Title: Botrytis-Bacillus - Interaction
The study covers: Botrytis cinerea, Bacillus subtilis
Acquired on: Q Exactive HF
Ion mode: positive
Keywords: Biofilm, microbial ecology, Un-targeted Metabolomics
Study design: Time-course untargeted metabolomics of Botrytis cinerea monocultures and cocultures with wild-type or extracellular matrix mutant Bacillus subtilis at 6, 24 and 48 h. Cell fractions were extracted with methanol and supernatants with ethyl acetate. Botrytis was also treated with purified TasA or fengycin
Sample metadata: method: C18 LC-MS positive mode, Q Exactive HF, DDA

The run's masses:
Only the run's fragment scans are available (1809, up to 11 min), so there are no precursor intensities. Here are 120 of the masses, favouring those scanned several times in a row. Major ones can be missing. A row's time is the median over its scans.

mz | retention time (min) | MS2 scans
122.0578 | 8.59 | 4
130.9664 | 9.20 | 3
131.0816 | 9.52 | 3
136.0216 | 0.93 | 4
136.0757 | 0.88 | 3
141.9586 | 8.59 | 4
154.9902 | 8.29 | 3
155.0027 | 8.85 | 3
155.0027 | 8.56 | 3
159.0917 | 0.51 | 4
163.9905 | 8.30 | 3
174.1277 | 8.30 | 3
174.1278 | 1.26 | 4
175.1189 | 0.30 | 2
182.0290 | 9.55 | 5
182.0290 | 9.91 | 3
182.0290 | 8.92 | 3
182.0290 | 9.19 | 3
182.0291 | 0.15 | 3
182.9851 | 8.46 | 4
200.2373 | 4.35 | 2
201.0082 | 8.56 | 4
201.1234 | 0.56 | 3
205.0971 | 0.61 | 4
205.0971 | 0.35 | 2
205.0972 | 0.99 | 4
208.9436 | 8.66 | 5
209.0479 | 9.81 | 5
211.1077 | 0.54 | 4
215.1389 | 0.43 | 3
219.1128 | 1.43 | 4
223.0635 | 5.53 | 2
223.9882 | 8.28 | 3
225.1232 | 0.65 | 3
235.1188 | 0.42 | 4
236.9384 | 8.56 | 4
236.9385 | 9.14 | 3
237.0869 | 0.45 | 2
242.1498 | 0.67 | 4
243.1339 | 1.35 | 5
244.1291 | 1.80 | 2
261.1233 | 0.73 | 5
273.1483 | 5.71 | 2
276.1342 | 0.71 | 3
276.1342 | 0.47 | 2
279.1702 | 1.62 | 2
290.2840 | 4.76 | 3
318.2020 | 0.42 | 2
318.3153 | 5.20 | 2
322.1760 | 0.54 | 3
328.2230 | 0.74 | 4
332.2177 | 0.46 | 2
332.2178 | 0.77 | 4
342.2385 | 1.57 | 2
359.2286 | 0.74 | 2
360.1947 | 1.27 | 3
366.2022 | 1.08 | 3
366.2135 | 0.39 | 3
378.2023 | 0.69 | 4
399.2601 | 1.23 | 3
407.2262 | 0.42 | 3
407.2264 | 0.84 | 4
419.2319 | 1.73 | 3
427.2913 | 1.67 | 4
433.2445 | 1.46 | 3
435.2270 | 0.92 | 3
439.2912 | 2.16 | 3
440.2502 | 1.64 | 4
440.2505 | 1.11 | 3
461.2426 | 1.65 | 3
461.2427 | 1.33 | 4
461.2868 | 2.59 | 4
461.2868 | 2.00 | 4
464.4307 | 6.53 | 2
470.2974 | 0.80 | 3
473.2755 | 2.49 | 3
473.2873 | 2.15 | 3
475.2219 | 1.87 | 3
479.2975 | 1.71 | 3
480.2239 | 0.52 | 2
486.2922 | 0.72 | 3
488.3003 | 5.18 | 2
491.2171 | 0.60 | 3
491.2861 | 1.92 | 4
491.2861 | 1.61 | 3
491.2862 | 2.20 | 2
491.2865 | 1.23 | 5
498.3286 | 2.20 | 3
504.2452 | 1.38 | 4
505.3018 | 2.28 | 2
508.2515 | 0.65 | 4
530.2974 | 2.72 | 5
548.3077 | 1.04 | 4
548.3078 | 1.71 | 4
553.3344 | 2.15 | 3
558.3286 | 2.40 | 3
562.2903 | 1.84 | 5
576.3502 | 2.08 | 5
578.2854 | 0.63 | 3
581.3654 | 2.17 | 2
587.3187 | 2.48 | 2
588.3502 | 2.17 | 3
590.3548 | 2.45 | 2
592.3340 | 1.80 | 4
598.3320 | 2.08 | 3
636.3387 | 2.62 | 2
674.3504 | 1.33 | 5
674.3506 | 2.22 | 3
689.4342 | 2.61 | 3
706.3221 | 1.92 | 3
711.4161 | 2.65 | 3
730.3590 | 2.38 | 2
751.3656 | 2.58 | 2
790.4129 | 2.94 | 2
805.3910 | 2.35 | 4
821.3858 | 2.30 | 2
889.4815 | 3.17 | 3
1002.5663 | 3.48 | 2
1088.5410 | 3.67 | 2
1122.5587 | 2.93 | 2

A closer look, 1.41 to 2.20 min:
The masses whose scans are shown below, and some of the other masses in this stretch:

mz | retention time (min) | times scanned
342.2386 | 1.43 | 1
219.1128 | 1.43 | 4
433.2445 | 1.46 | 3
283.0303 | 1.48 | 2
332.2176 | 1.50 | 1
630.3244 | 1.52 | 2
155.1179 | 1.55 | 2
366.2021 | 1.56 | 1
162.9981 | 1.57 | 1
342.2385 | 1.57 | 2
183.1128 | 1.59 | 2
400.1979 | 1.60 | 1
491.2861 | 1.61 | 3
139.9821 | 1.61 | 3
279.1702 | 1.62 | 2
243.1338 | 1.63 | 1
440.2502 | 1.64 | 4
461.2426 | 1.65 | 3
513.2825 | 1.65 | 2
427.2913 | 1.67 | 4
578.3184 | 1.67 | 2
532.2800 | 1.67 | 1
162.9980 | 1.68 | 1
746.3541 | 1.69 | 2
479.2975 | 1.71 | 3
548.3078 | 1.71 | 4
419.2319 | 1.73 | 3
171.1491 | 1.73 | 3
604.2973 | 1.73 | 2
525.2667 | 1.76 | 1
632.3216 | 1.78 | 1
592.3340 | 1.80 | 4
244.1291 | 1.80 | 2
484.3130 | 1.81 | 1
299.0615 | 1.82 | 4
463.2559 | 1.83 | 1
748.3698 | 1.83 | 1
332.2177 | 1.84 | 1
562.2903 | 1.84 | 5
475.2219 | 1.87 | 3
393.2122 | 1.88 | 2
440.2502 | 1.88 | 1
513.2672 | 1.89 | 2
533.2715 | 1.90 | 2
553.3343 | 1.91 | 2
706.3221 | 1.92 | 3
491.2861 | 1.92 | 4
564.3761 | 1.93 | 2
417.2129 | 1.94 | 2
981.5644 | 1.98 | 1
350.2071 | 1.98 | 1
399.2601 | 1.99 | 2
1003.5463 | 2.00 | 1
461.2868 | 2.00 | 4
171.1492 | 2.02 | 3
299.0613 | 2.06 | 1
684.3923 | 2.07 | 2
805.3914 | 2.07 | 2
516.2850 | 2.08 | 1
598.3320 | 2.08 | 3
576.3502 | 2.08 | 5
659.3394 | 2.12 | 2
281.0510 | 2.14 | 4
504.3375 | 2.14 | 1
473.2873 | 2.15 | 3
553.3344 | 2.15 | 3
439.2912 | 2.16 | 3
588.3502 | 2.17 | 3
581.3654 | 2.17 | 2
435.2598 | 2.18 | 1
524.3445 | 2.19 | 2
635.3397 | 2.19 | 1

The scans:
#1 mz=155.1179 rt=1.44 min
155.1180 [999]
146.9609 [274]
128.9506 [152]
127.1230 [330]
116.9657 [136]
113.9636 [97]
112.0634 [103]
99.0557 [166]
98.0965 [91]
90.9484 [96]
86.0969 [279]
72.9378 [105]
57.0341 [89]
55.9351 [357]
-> Fragments: 127.1230 C7H15N2+, 99.0557 C4H7N2O+, 98.0965 C6H12N+, 86.0969 C5H12N+, 57.0341 C3H5O+. Best ion formula, uncertain: C8H15N2O+.

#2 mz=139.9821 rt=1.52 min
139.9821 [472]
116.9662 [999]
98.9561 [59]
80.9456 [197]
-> Likely inorganic or metal-containing ion.

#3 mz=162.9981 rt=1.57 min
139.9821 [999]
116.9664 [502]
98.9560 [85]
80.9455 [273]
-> Likely inorganic or metal-containing ion.

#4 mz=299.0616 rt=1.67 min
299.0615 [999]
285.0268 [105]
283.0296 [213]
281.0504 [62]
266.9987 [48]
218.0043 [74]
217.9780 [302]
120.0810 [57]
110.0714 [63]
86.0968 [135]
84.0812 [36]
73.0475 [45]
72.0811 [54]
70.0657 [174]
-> Best ion formula, uncertain: C12H16N2O3PS+. This scan alone may not settle the call.

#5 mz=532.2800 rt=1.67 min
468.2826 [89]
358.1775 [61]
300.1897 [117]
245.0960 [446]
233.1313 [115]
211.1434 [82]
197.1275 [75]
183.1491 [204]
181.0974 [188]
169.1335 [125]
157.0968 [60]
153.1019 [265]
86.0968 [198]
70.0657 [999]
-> Small ions: 169.1335 C9H17N2O+, 86.0968 C5H12N+, 70.0657 C4H8N+. Possible markers: 86.0968 (leucine or isoleucine immonium), 70.0657 (proline immonium).

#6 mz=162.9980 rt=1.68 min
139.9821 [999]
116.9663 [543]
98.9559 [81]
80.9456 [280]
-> Likely inorganic or metal-containing ion.

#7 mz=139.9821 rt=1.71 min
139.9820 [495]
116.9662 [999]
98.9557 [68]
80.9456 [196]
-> Likely inorganic or metal-containing ion.

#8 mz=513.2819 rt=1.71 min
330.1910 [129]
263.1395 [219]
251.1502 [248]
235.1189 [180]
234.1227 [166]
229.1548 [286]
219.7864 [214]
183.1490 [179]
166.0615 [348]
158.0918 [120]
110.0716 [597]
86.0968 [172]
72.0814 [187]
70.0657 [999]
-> Assigned product ions: 110.0716 C5H8N3+, 70.0657 C4H8N+. [M+H]+ of C26H36N6O5; a weak lead is Angiotensin I/II (5-8), CCC(C)C(N)C(=O)NC(Cc1cnc[nH]1)C(=O)N1CCCC1C(=O)NC(Cc1ccccc1)C(=O)O or something close to it. Class: Polypeptides.
Candidates for C26H36N6O5 [M+H]+, with the chance of each:
- 29% Angiotensin I/II (5-8), CCC(C)C(N)C(=O)NC(Cc1cnc[nH]1)C(=O)N1CCCC1C(=O)NC(Cc1ccccc1)C(=O)O
- 7% CC(C)CC(N)C(=O)NC(Cc1cnc[nH]1)C(=O)N1CCCC1C(=O)NC(Cc1ccccc1)C(=O)O (in silico)
- 64% none of these

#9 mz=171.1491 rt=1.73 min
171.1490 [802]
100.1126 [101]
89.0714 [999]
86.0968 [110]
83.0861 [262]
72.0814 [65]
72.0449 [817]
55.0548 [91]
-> Fragment formulas: 89.0714 C3H9N2O+, 86.0968 C5H12N+, 83.0861 C6H11+, 72.0449 C3H6NO+. C9H19N2O+; most likely C9H18N2O as [M+H]+. No structure assigned.
Candidates for C9H18N2O [M+H]+, with the chance of each:
- 28% 3-Cyclohexyl-1,1-dimethylurea, CN(C)C(=O)NC1CCCCC1
- 72% none of these

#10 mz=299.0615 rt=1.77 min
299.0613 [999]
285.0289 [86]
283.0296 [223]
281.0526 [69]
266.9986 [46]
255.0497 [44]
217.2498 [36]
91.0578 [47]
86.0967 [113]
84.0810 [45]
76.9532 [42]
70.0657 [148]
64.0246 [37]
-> Likely metal adduct ion.

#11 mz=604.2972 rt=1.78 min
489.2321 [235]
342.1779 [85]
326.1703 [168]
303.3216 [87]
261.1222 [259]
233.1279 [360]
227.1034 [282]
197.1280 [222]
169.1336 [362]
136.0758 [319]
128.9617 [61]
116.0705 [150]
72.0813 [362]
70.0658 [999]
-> Peaks explained: 72.0813 C4H10N+, 70.0658 C4H8N+. [M+H]+ of C29H41N5O9; probably beta-casochemotide-1, CC(C)C(NC(=O)C1CCCN1C(=O)C(N)Cc1ccc(O)cc1)C(=O)NC(CCC(=O)O)C(=O)N1CCCC1C(=O)O or a near isomer. Class: Polypeptides.

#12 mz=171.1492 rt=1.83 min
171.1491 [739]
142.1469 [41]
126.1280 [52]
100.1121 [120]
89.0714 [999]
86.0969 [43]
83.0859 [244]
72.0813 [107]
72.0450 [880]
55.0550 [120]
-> Assigned ions: 89.0714 C3H9N2O+, 83.0859 C6H11+, 72.0450 C3H6NO+, 55.0550 C4H7+. C9H19N2O+; most likely C9H18N2O as [M+H]+. No structure assigned.
Candidates for C9H18N2O [M+H]+, with the chance of each:
- 28% 3-Cyclohexyl-1,1-dimethylurea, CN(C)C(=O)NC1CCCCC1
- 72% none of these

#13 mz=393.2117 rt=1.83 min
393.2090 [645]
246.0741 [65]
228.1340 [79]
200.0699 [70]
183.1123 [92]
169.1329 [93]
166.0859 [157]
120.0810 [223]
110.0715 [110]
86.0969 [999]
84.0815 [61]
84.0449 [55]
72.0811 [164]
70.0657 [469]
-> Small ions: 120.0810 C8H10N+, 110.0715 C5H8N3+, 86.0969 C5H12N+, 72.0811 C4H10N+, 70.0657 C4H8N+. Possible markers: 120.0810 (phenylalanine immonium), 86.0969 (leucine or isoleucine immonium), 70.0657 (proline immonium).

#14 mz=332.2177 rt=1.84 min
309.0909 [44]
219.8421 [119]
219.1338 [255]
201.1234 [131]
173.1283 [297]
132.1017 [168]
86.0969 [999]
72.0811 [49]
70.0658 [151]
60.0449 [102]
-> Peaks explained: 219.1338 C9H19N2O4+, 201.1234 C9H17N2O3+, 173.1283 C8H17N2O2+, 132.1017 C6H14NO2+, 86.0969 C5H12N+, 70.0658 C4H8N+. C15H30N3O5+; most likely C15H29N3O5 as [M+H]+. No structure assigned.
Candidates for C15H29N3O5 [M+H]+, with the chance of each:
- 11% Ile-Ser-Ile, CCC(C)C(N)C(=O)NC(CO)C(=O)NC(C(=O)O)C(C)CC
- 6% Leu-Ser-Leu, CC(C)CC(N)C(=O)NC(CO)C(=O)NC(CC(C)C)C(=O)O
- 4% Ile-Ser-Leu, CCC(C)C(N)C(=O)NC(CO)C(=O)NC(CC(C)C)C(=O)O
- 4% Leu-Ser-Ile, CCC(C)C(NC(=O)C(CO)NC(=O)C(N)CC(C)C)C(=O)O
- 75% none of these

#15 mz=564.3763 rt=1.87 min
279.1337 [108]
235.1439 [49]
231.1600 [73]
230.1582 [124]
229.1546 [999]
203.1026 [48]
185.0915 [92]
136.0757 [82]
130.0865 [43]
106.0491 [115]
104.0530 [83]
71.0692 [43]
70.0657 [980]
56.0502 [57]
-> Small ions: 136.0757 C8H10NO+, 70.0657 C4H8N+. Possible markers: 70.0657 (proline immonium).

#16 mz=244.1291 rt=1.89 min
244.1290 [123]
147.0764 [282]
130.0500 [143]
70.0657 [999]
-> Fragment formulas: 147.0764 C5H11N2O3+, 70.0657 C4H8N+. [M+H]+ of C10H17N3O4; probably Pro-Gln, NC(=O)CCC(NC(=O)C1CCCN1)C(=O)O or a near isomer.

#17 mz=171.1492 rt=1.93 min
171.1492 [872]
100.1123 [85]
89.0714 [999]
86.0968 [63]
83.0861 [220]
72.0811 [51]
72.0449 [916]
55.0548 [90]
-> Assigned product ions: 89.0714 C3H9N2O+, 83.0861 C6H11+, 72.0449 C3H6NO+. C9H19N2O+; most likely C9H18N2O as [M+H]+. No structure assigned.
Candidates for C9H18N2O [M+H]+, with the chance of each:
- 28% 3-Cyclohexyl-1,1-dimethylurea, CN(C)C(=O)NC1CCCCC1
- 72% none of these

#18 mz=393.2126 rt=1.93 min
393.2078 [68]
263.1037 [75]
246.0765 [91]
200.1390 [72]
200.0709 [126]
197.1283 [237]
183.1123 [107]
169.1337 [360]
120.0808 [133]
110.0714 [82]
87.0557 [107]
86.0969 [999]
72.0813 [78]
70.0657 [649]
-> Small ions: 169.1337 C9H17N2O+, 120.0808 C8H10N+, 87.0557 C3H7N2O+, 86.0969 C5H12N+, 70.0657 C4H8N+. Possible markers: 86.0969 (leucine or isoleucine immonium), 70.0657 (proline immonium).

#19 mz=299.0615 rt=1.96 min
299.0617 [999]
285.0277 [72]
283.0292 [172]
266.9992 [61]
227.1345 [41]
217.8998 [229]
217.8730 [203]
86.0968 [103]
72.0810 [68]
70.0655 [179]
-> Small ions: 86.0968 C5H12N+, 72.0810 C4H10N+, 70.0655 C4H8N+. Possible markers: 86.0968 (leucine or isoleucine immonium), 70.0655 (proline immonium).

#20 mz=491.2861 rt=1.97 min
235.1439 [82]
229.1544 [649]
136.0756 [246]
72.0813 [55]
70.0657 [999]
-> Fragments: 235.1439 C13H19N2O2+, 229.1544 C11H21N2O3+, 136.0756 C8H10NO+, 72.0813 C4H10N+, 70.0657 C4H8N+. Best ion formula, uncertain: C25H39N4O6+.

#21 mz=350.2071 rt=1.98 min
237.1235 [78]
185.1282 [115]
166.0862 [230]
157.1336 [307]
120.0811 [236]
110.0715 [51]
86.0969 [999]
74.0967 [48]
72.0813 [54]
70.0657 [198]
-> Fragments: 157.1336 C8H17N2O+, 86.0969 C5H12N+. [M+H]+ of C18H27N3O4; probably Ile-Ala-Phe, CCC(C)C(N)C(=O)NC(C)C(=O)NC(Cc1ccccc1)C(=O)O or a near isomer. Class: Polypeptides.

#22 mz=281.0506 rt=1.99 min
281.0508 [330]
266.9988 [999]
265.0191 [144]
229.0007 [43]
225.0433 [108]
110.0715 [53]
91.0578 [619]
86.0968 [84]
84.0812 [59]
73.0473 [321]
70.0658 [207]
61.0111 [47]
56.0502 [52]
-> Likely siloxane background ion.

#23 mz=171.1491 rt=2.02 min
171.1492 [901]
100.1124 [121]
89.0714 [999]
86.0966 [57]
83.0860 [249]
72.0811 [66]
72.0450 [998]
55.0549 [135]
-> Fragments: 89.0714 C3H9N2O+, 72.0450 C3H6NO+. C9H19N2O+; most likely C9H18N2O as [M+H]+. No structure assigned.
Candidates for C9H18N2O [M+H]+, with the chance of each:
- 28% 3-Cyclohexyl-1,1-dimethylurea, CN(C)C(=O)NC1CCCCC1
- 72% none of these

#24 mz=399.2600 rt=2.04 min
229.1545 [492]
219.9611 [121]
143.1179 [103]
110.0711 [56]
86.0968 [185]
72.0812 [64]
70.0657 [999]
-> Assigned product ions: 229.1545 C11H21N2O3+, 143.1179 C7H15N2O+, 110.0711 C5H8N3+, 86.0968 C5H12N+, 72.0812 C4H10N+, 70.0657 C4H8N+. [M+H]+ of C19H34N4O5; a weak lead is CCC(C)C(NC(=O)C1CCCN1C(=O)C(NC(=O)C(C)N)C(C)C)C(=O)O or something close to it.
Candidates for C19H34N4O5 [M+H]+, with the chance of each:
- 19% CCC(C)C(NC(=O)C1CCCN1C(=O)C(NC(=O)C(C)N)C(C)C)C(=O)O
- 3% CC(C)CC(NC(=O)C1CCCN1C(=O)C(NC(=O)C(C)N)C(C)C)C(=O)O (in silico)
- 78% none of these

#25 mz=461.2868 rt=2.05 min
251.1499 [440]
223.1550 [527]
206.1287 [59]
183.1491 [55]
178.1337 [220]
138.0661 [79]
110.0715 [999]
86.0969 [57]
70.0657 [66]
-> Ranked ion formulas (unconfirmed): C23H37N6O4+, score 0.10. Small ions: 138.0661 C6H8N3O+, 110.0715 C5H8N3+, 86.0969 C5H12N+, 70.0657 C4H8N+. Possible markers: 110.0715 (histidine immonium).

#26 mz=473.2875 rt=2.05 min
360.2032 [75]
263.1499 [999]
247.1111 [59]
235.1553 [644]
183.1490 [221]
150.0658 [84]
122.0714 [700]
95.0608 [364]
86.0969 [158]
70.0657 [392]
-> Small ions: 122.0714 C6H8N3+, 95.0608 C5H7N2+, 86.0969 C5H12N+, 70.0657 C4H8N+. Possible markers: 86.0969 (leucine or isoleucine immonium), 70.0657 (proline immonium).

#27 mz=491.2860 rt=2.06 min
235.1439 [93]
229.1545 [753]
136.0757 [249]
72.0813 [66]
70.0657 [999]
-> Fragments: 229.1545 C11H21N2O3+, 136.0757 C8H10NO+, 70.0657 C4H8N+. Best ion formula, uncertain: C25H39N4O6+.

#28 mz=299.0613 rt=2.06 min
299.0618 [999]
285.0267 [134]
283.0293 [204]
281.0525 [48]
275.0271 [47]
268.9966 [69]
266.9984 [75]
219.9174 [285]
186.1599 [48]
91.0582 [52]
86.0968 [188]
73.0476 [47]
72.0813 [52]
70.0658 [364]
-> Neutral losses: H2O to 281.0525. Small ions: 86.0968 C5H12N+, 72.0813 C4H10N+. Possible markers: 86.0968 (leucine or isoleucine immonium).

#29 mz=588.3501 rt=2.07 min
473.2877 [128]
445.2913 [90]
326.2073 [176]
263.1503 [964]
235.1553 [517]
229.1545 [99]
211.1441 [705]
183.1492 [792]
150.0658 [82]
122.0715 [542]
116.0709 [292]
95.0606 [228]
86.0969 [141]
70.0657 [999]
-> Assigned product ions: 211.1441 C11H19N2O2+, 183.1492 C10H19N2O+, 122.0715 C6H8N3+, 70.0657 C4H8N+. C29H46N7O6+; most likely C29H45N7O6 as [M+H]+. No structure assigned.

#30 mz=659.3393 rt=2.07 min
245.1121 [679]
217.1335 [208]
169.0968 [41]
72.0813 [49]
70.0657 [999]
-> Assigned product ions: 217.1335 C13H17N2O+, 169.0968 C8H13N2O2+, 72.0813 C4H10N+, 70.0657 C4H8N+. [M+H]+ of C32H46N6O9; probably CC(NC(=O)C(N)C(C)C)C(=O)N1CCCC1C(=O)NC(Cc1ccccc1)C(=O)N1CCCC1C(=O)NC(CCC(=O)O)C(=O)O or a near isomer. Class: Carboxylic acids and derivatives.

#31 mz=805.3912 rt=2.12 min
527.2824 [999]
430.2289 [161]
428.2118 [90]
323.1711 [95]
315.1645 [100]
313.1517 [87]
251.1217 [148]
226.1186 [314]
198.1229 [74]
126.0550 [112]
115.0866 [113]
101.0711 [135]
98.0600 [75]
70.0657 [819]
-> Assigned ions: 226.1186 C10H16N3O3+, 126.0550 C6H8NO2+, 115.0866 C5H11N2O+, 101.0711 C4H9N2O+, 98.0600 C5H8NO+, 70.0657 C4H8N+. C37H57N8O10S+; most likely C37H56N8O10S as [M+H]+. No structure assigned.
Candidates for C37H56N8O10S [M+H]+, with the chance of each:
- 10% CSCCC(N)C(=O)NC(Cc1ccccc1)C(=O)N1CCCC1C(=O)N1CCCC1C(=O)NC(CCC(N)=O)C(=O)NC(CO)C(=O)NC(C(=O)O)C(C)C (in silico)
- 90% none of these

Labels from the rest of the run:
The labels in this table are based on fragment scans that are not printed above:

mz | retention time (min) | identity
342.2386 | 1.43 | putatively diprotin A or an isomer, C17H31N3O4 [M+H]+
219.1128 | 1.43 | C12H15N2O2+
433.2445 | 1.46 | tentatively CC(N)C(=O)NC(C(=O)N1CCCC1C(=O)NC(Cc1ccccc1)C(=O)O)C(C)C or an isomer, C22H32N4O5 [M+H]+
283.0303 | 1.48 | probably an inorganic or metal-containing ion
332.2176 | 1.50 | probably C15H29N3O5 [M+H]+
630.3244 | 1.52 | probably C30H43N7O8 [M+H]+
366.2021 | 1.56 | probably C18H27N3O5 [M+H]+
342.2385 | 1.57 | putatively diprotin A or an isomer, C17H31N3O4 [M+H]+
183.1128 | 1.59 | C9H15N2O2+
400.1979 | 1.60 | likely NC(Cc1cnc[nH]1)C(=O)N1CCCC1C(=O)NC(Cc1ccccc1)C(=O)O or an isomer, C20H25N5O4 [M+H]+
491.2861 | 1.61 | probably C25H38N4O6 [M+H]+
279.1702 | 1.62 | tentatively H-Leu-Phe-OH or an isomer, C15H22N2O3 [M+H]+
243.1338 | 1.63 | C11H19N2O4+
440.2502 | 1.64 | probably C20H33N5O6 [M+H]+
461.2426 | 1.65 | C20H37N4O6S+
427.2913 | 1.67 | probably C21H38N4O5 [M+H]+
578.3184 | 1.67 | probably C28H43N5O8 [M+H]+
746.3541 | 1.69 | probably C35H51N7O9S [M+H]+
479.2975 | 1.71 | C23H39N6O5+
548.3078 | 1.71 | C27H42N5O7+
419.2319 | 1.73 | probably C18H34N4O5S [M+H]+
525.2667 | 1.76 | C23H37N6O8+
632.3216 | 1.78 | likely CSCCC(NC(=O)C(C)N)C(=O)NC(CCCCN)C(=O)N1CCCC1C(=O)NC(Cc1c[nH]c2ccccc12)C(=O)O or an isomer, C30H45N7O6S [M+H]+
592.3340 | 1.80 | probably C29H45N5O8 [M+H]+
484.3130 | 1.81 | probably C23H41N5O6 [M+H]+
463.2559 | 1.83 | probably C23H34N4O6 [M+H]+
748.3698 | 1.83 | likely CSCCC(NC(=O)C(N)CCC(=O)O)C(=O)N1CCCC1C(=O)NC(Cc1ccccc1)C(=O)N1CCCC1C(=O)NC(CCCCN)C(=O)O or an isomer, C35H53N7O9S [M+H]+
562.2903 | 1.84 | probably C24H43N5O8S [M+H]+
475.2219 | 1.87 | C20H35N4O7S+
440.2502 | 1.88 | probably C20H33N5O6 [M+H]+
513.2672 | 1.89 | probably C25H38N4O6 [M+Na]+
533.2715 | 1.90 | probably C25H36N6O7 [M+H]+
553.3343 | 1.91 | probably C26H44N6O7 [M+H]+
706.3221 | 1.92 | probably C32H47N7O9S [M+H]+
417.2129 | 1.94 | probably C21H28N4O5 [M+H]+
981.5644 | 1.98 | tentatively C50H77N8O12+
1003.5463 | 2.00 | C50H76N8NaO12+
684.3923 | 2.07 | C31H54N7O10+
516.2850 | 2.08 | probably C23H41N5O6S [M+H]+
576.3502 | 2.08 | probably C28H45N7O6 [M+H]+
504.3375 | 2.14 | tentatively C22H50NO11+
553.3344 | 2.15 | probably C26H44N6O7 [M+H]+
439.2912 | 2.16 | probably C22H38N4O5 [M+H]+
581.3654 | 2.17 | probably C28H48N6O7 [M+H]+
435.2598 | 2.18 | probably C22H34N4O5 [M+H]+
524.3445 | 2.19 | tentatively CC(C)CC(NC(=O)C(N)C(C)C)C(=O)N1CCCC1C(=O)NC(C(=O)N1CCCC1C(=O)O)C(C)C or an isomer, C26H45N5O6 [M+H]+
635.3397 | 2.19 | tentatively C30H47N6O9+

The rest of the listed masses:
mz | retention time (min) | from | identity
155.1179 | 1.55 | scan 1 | tentatively C8H15N2O+
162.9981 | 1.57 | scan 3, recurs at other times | probably an inorganic or metal-containing ion (perhaps background, or a peak's tail)
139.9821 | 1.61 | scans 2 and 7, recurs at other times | probably an inorganic or metal-containing ion (perhaps background, or a peak's tail)
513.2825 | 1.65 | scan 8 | tentatively Angiotensin I/II (5-8) or an isomer, C26H36N6O5 [M+H]+
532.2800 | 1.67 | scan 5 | unknown
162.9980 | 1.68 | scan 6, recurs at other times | probably an inorganic or metal-containing ion (perhaps background, or a peak's tail)
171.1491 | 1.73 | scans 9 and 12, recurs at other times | probably C9H18N2O [M+H]+ (perhaps background, or a peak's tail)
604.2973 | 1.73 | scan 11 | likely beta-casochemotide-1 or an isomer, C29H41N5O9 [M+H]+
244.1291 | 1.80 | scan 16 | likely Pro-Gln or an isomer, C10H17N3O4 [M+H]+
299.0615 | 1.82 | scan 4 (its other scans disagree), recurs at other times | tentatively C12H16N2O3PS+ (perhaps background, or a peak's tail)
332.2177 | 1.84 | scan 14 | probably C15H29N3O5 [M+H]+
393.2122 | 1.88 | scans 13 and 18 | unknown
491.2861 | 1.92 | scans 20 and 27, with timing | probably [M+H]+ of the molecule that gives 513.2672 (C25H38N4O6)
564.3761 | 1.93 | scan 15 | unknown
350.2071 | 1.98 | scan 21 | likely Ile-Ala-Phe or an isomer, C18H27N3O4 [M+H]+
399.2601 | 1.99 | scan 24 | tentatively CCC(C)C(NC(=O)C1CCCN1C(=O)C(NC(=O)C(C)N)C(C)C)C(=O)O or an isomer, C19H34N4O5 [M+H]+
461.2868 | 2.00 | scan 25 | unknown
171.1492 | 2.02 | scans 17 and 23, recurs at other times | probably C9H18N2O [M+H]+ (perhaps background, or a peak's tail)
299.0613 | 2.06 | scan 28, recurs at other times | unknown (perhaps background, or a peak's tail)
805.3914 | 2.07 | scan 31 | probably C37H56N8O10S [M+H]+
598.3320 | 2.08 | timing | probably [M+Na]+ of the molecule that gives 576.3502 (C28H45N7O6)
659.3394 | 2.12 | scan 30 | likely CC(NC(=O)C(N)C(C)C)C(=O)N1CCCC1C(=O)NC(Cc1ccccc1)C(=O)N1CCCC1C(=O)NC(CCC(=O)O)C(=O)O or an isomer, C32H46N6O9 [M+H]+
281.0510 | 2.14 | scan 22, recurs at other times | probably a siloxane background ion (perhaps background, or a peak's tail)
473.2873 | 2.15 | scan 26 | unknown
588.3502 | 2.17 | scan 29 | probably C29H45N7O6 [M+H]+

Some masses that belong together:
- At 1.89 min, 2 masses probably come from one molecule, C25H38N4O6: 513.2672 [M+Na]+ and 491.2861 [M+H]+.
- At 2.08 min, 2 masses probably come from one molecule, C28H45N7O6: 576.3502 [M+H]+ and 598.3320 [M+Na]+.